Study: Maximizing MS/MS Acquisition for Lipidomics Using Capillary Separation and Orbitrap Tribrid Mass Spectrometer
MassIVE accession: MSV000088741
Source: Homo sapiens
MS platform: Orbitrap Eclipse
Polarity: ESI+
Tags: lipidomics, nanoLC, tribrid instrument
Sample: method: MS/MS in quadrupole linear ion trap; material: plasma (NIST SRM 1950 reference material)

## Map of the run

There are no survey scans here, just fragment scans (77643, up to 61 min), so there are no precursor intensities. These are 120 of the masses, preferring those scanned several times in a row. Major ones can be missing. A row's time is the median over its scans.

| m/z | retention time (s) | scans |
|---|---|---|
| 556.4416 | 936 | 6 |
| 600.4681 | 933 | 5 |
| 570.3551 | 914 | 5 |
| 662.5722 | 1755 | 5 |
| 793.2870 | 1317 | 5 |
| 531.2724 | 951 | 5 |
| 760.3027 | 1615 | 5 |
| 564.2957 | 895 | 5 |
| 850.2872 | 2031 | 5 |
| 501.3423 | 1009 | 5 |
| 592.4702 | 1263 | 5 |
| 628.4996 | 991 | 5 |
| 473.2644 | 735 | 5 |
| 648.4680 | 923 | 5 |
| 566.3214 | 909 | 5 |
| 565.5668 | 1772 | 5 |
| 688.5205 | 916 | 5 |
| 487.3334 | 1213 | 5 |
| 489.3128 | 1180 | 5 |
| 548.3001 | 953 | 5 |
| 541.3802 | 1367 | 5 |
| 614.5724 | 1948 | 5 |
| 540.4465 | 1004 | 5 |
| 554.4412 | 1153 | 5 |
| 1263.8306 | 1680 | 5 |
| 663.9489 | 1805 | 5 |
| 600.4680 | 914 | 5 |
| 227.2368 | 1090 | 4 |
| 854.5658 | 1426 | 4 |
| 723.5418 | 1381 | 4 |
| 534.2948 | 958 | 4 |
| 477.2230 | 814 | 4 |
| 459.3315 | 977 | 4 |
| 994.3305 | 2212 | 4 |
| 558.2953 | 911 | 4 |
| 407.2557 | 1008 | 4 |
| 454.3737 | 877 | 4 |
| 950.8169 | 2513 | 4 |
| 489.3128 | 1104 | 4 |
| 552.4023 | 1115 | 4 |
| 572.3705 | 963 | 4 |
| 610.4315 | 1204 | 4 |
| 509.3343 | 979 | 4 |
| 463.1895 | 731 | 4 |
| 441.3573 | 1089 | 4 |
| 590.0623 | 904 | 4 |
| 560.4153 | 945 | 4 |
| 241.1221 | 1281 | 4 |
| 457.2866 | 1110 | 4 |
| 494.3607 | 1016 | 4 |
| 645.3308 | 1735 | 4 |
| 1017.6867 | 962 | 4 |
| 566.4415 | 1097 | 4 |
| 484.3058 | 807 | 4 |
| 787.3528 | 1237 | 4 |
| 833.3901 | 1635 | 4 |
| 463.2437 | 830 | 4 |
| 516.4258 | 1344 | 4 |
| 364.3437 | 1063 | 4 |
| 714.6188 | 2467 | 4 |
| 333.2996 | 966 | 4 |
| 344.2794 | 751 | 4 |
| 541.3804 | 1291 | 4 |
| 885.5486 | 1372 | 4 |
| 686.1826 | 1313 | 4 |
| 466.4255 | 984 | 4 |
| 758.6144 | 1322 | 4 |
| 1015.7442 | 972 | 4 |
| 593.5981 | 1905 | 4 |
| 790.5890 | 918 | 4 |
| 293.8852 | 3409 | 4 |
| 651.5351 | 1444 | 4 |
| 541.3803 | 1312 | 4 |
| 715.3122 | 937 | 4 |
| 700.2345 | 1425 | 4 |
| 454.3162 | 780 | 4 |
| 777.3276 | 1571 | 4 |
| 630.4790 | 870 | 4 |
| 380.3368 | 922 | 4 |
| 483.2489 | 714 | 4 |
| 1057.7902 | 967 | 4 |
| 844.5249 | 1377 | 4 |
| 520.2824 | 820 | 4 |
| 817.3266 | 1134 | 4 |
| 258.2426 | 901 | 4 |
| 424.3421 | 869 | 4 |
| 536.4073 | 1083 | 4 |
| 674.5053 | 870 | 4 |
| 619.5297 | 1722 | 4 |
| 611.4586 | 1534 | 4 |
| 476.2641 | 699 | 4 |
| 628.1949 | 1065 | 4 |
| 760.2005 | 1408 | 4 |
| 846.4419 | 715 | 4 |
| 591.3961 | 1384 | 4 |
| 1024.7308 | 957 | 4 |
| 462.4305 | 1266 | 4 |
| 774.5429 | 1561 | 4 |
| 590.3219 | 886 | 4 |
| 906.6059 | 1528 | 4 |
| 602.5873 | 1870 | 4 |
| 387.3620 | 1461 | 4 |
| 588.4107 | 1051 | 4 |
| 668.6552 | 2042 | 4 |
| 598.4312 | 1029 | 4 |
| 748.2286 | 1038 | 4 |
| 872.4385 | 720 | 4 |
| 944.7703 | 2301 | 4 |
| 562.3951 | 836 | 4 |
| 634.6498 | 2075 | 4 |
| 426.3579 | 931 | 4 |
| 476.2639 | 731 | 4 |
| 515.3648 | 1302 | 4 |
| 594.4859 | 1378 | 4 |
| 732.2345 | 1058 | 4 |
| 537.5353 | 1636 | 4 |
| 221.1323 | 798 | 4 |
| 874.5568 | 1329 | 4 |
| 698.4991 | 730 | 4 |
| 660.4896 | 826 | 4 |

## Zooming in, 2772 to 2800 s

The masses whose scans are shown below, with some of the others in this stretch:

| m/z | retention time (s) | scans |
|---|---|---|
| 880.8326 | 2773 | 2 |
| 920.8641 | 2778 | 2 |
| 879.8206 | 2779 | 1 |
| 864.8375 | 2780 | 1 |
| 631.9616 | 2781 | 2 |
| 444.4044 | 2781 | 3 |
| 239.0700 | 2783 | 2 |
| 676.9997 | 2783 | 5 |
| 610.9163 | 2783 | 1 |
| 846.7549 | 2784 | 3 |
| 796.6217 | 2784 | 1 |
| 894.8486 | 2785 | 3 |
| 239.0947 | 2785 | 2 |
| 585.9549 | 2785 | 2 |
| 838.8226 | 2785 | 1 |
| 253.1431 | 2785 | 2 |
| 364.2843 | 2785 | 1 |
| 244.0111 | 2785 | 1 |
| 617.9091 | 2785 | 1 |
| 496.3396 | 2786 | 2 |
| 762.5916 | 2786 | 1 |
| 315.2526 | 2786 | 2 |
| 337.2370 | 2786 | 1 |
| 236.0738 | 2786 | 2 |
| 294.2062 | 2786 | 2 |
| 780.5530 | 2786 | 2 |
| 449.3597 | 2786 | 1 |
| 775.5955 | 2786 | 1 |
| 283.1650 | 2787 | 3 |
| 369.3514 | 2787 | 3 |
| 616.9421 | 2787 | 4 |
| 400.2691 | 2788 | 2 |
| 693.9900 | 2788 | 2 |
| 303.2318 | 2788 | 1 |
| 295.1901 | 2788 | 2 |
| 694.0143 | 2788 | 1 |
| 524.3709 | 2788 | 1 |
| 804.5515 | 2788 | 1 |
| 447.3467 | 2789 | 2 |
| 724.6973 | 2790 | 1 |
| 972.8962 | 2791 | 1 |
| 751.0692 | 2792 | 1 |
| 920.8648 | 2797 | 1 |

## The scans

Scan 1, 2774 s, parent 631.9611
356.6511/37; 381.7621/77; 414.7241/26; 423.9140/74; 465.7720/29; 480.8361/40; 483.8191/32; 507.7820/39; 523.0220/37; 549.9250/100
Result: Reads as inorganic or metal-containing ion. Confidence 0.65.

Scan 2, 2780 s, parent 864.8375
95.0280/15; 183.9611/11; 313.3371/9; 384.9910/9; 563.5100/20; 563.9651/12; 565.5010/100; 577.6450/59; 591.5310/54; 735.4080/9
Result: Tentative composition C55H110NO5+.

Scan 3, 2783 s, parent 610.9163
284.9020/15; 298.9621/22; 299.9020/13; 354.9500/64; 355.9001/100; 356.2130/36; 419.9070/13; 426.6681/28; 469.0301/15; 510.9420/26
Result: Reads as inorganic or metal-containing ion. Confidence 0.65.

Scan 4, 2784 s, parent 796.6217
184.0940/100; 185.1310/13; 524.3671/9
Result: Tentative composition C46H87NO7P+.

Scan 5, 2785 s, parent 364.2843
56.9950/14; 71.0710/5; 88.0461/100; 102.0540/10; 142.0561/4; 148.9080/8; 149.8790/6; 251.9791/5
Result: Tentative composition C22H38NO3+. Much of the strong signal is not assigned to this ion.

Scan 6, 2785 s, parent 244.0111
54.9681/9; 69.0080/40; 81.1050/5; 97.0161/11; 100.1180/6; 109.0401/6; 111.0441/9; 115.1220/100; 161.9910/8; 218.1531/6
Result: No annotation.

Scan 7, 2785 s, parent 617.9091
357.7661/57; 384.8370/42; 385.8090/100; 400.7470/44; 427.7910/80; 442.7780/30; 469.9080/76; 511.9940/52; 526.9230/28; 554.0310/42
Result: Reads as inorganic or metal-containing ion. Confidence 0.65.

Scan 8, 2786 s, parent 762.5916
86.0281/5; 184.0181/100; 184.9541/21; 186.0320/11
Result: Tentative composition C42H83NO8P+. What was isolated is the M+2 isotope of that ion.

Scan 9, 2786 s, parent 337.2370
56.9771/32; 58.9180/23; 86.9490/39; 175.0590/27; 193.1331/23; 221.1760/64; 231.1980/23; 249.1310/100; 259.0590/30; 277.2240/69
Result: Tentative composition C20H33O4+. Much of the strong signal is not assigned to this ion.

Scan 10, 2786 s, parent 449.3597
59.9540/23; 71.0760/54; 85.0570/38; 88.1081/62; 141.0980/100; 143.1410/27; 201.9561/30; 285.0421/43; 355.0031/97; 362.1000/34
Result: Tentative composition C26H50NaO4+. This ion alone may not settle the call. Much of the strong signal is not assigned to this ion.

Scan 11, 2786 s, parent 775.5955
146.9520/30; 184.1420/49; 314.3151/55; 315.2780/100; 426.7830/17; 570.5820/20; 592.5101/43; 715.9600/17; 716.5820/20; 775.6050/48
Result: A weak lead: PC 34:2, C42H80NO8P, [M+NH4]+.

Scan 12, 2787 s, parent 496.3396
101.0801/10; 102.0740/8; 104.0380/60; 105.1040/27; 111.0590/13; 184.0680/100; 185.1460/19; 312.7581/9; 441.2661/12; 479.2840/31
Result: Tentative composition C24H51NO7P+. Much of the strong signal is not assigned to this ion.

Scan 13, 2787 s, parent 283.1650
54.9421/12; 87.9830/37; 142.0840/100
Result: Tentative composition C14H23N2O4+. This scan alone may not settle the call. Much of the strong signal is not assigned to this ion.

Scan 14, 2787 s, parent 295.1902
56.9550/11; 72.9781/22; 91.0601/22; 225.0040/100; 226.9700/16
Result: Reads as siloxane background ion. This scan alone may not settle the call. Confidence 0.93.

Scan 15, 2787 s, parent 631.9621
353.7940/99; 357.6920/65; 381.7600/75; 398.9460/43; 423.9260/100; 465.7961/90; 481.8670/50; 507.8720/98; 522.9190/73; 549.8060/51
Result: Reads as inorganic or metal-containing ion. Confidence 0.65.

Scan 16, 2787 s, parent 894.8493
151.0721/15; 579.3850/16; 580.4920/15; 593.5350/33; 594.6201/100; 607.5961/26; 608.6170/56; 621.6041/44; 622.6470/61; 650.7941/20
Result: Tentative composition C56H112NO6+.

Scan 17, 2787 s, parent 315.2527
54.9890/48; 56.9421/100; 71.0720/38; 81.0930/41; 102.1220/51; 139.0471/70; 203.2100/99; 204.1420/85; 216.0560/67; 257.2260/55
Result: Composition C18H35O4+; not identified further. This scan alone may not settle the call. Much of the strong signal is not assigned to this ion.

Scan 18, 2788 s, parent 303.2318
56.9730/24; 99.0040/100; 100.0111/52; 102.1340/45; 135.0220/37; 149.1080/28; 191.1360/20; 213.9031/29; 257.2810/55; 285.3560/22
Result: Tentative composition C20H31O2+. Much of the strong signal is not assigned to this ion.

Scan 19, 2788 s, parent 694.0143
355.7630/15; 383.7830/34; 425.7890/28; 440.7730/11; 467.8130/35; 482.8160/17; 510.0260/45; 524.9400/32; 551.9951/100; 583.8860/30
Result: Reads as inorganic or metal-containing ion. Confidence 0.65.

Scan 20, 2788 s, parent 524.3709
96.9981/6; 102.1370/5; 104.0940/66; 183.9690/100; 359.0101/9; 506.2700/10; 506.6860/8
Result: Tentative composition C26H55NO7P+. Much of the strong signal is not assigned to this ion.

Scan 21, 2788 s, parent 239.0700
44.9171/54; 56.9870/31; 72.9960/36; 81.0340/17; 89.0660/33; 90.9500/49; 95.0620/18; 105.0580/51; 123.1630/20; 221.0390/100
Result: Tentative composition C15H11O3+. This scan alone may not settle the call. Much of the strong signal is not assigned to this ion.

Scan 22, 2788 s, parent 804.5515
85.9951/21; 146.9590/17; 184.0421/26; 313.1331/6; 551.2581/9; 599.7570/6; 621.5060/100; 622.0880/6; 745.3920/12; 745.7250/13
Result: Tentative composition C44H80NNaO8P+.

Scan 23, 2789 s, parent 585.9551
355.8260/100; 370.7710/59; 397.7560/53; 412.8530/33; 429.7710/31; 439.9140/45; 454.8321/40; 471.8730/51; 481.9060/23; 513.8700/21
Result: Reads as inorganic or metal-containing ion. Confidence 0.65.

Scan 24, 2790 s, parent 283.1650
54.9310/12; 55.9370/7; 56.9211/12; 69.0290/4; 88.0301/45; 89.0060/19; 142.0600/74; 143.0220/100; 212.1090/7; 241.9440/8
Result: Tentative composition C14H23N2O4+. This scan alone may not settle the call.

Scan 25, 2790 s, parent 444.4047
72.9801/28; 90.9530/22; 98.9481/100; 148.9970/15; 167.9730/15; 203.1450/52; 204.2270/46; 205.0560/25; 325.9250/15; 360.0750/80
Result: Composition C26H54NO4+; not identified further. This scan alone may not settle the call. Much of the strong signal is not assigned to this ion.

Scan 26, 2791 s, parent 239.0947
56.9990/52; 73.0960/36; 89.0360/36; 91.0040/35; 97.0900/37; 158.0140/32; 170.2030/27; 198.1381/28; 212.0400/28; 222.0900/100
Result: No confident match or formula.

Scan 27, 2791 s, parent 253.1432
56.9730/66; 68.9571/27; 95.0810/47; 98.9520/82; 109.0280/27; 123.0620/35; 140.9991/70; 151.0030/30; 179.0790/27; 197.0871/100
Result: Unknown.

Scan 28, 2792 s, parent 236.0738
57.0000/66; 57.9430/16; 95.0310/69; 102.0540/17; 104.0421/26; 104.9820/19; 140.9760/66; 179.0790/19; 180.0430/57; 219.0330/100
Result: Likely formula C12H13NO2S ([M+H]+, ion C12H14NO2S+).

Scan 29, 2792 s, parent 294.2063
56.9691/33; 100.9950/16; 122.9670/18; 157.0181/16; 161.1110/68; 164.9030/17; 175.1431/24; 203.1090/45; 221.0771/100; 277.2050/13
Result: Tentative composition C17H28NO3+. Much of the strong signal is not assigned to this ion.

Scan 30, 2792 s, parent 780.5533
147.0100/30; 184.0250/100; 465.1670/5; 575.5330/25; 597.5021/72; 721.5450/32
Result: Tentative composition C44H79NO8P+.

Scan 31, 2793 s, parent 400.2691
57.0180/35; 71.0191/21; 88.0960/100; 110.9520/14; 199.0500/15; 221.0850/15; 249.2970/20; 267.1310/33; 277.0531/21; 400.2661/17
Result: Tentative composition C21H38NO6+. This scan alone may not settle the call. Much of the strong signal is not assigned to this ion.

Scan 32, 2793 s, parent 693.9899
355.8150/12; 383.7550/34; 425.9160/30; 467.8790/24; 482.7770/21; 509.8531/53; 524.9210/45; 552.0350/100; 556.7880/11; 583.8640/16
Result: Reads as inorganic or metal-containing ion. Confidence 0.65.

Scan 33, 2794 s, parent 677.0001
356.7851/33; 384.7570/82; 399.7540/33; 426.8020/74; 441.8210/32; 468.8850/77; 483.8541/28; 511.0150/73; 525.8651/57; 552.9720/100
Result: Reads as inorganic or metal-containing ion. Confidence 0.65.

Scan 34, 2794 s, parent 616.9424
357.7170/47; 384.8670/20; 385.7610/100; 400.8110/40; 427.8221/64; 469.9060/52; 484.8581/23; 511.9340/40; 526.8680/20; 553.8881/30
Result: Reads as inorganic or metal-containing ion. Confidence 0.65.

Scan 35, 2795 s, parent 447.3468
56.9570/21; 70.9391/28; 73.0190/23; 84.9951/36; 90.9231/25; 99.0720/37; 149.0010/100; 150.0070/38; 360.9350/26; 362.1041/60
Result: Tentative composition C28H47O4+. Much of the strong signal is not assigned to this ion.

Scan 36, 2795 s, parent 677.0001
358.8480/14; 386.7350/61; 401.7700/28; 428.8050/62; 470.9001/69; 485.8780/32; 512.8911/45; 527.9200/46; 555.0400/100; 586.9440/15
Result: Reads as inorganic or metal-containing ion. Confidence 0.65.

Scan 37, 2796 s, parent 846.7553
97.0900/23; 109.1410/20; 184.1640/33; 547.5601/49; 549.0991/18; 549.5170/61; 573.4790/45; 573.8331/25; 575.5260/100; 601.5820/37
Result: Tentative composition C53H100NO6+.

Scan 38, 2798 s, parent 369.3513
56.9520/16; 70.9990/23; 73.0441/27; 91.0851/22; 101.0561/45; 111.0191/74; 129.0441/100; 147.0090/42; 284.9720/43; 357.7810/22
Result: Tentative composition C27H45+. Possibly formed in the source. Much of the strong signal is not assigned to this ion.

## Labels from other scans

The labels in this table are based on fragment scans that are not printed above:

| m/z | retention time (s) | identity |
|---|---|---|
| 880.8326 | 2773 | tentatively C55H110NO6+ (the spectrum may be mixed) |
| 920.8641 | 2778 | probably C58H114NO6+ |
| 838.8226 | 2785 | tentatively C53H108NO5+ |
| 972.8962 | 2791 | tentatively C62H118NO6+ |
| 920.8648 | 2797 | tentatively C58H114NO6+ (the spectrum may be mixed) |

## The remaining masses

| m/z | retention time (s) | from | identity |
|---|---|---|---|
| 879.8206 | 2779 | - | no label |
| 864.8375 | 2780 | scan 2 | tentatively C55H110NO5+ |
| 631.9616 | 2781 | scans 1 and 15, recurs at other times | probably an inorganic or metal-containing ion (perhaps background, or a peak's tail) |
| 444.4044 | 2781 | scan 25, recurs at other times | probably C26H54NO4+ (the spectrum may be mixed) (perhaps background, or a peak's tail) |
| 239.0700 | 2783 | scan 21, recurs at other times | tentatively C15H11O3+ (the spectrum may be mixed) (perhaps background, or a peak's tail) |
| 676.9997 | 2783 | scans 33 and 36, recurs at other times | probably an inorganic or metal-containing ion (perhaps background, or a peak's tail) |
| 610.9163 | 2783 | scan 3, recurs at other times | probably an inorganic or metal-containing ion (perhaps background, or a peak's tail) |
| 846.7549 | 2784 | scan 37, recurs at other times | tentatively C53H100NO6+ (perhaps background, or a peak's tail) |
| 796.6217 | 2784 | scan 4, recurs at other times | tentatively C46H87NO7P+ (perhaps background, or a peak's tail) |
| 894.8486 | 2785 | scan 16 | tentatively C56H112NO6+ |
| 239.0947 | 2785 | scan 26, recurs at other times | no label (perhaps background, or a peak's tail) |
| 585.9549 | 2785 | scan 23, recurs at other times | probably an inorganic or metal-containing ion (perhaps background, or a peak's tail) |
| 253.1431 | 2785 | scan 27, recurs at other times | no label (perhaps background, or a peak's tail) |
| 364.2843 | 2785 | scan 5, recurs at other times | tentatively C22H38NO3+ (the spectrum may be mixed) (perhaps background, or a peak's tail) |
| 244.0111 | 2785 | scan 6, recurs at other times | no label (perhaps background, or a peak's tail) |
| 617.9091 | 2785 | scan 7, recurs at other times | probably an inorganic or metal-containing ion (perhaps background, or a peak's tail) |
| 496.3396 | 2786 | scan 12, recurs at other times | tentatively C24H51NO7P+ (the spectrum may be mixed) (perhaps background, or a peak's tail) |
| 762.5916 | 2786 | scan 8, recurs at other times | perhaps an isotope peak of C42H83NO8P+ (perhaps background, or a peak's tail) |
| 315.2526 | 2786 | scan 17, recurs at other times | probably C18H35O4+ (the spectrum may be mixed) (perhaps background, or a peak's tail) |
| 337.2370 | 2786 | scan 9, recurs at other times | tentatively C20H33O4+ (the spectrum may be mixed) (perhaps background, or a peak's tail) |
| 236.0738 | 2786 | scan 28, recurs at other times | probably C12H13NO2S [M+H]+ (perhaps background, or a peak's tail) |
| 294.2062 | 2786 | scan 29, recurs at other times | tentatively C17H28NO3+ (the spectrum may be mixed) (perhaps background, or a peak's tail) |
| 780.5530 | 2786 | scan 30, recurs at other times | tentatively C44H79NO8P+ (perhaps background, or a peak's tail) |
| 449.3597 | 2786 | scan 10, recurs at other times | tentatively C26H50NaO4+ (the spectrum may be mixed) (perhaps background, or a peak's tail) |
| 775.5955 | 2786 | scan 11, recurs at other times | tentatively PC 34:2, C42H80NO8P [M+NH4]+ (perhaps background, or a peak's tail) |
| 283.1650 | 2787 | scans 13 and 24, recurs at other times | tentatively C14H23N2O4+ (the spectrum may be mixed) (perhaps background, or a peak's tail) |
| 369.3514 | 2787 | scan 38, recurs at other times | tentatively C27H45+ (the spectrum may be mixed) (perhaps background, or a peak's tail) |
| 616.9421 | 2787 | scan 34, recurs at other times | probably an inorganic or metal-containing ion (perhaps background, or a peak's tail) |
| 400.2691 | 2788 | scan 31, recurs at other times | tentatively C21H38NO6+ (the spectrum may be mixed) (perhaps background, or a peak's tail) |
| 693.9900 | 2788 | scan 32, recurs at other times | probably an inorganic or metal-containing ion (perhaps background, or a peak's tail) |
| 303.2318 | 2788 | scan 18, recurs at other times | tentatively C20H31O2+ (the spectrum may be mixed) (perhaps background, or a peak's tail) |
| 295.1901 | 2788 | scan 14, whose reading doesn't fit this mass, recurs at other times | no label (perhaps background, or a peak's tail) |
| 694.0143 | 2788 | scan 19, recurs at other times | probably an inorganic or metal-containing ion (perhaps background, or a peak's tail) |
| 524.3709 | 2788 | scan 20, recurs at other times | tentatively C26H55NO7P+ (the spectrum may be mixed) (perhaps background, or a peak's tail) |
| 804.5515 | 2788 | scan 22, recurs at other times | tentatively C44H80NNaO8P+ (perhaps background, or a peak's tail) |
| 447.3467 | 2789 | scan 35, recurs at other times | tentatively C28H47O4+ (the spectrum may be mixed) (perhaps background, or a peak's tail) |
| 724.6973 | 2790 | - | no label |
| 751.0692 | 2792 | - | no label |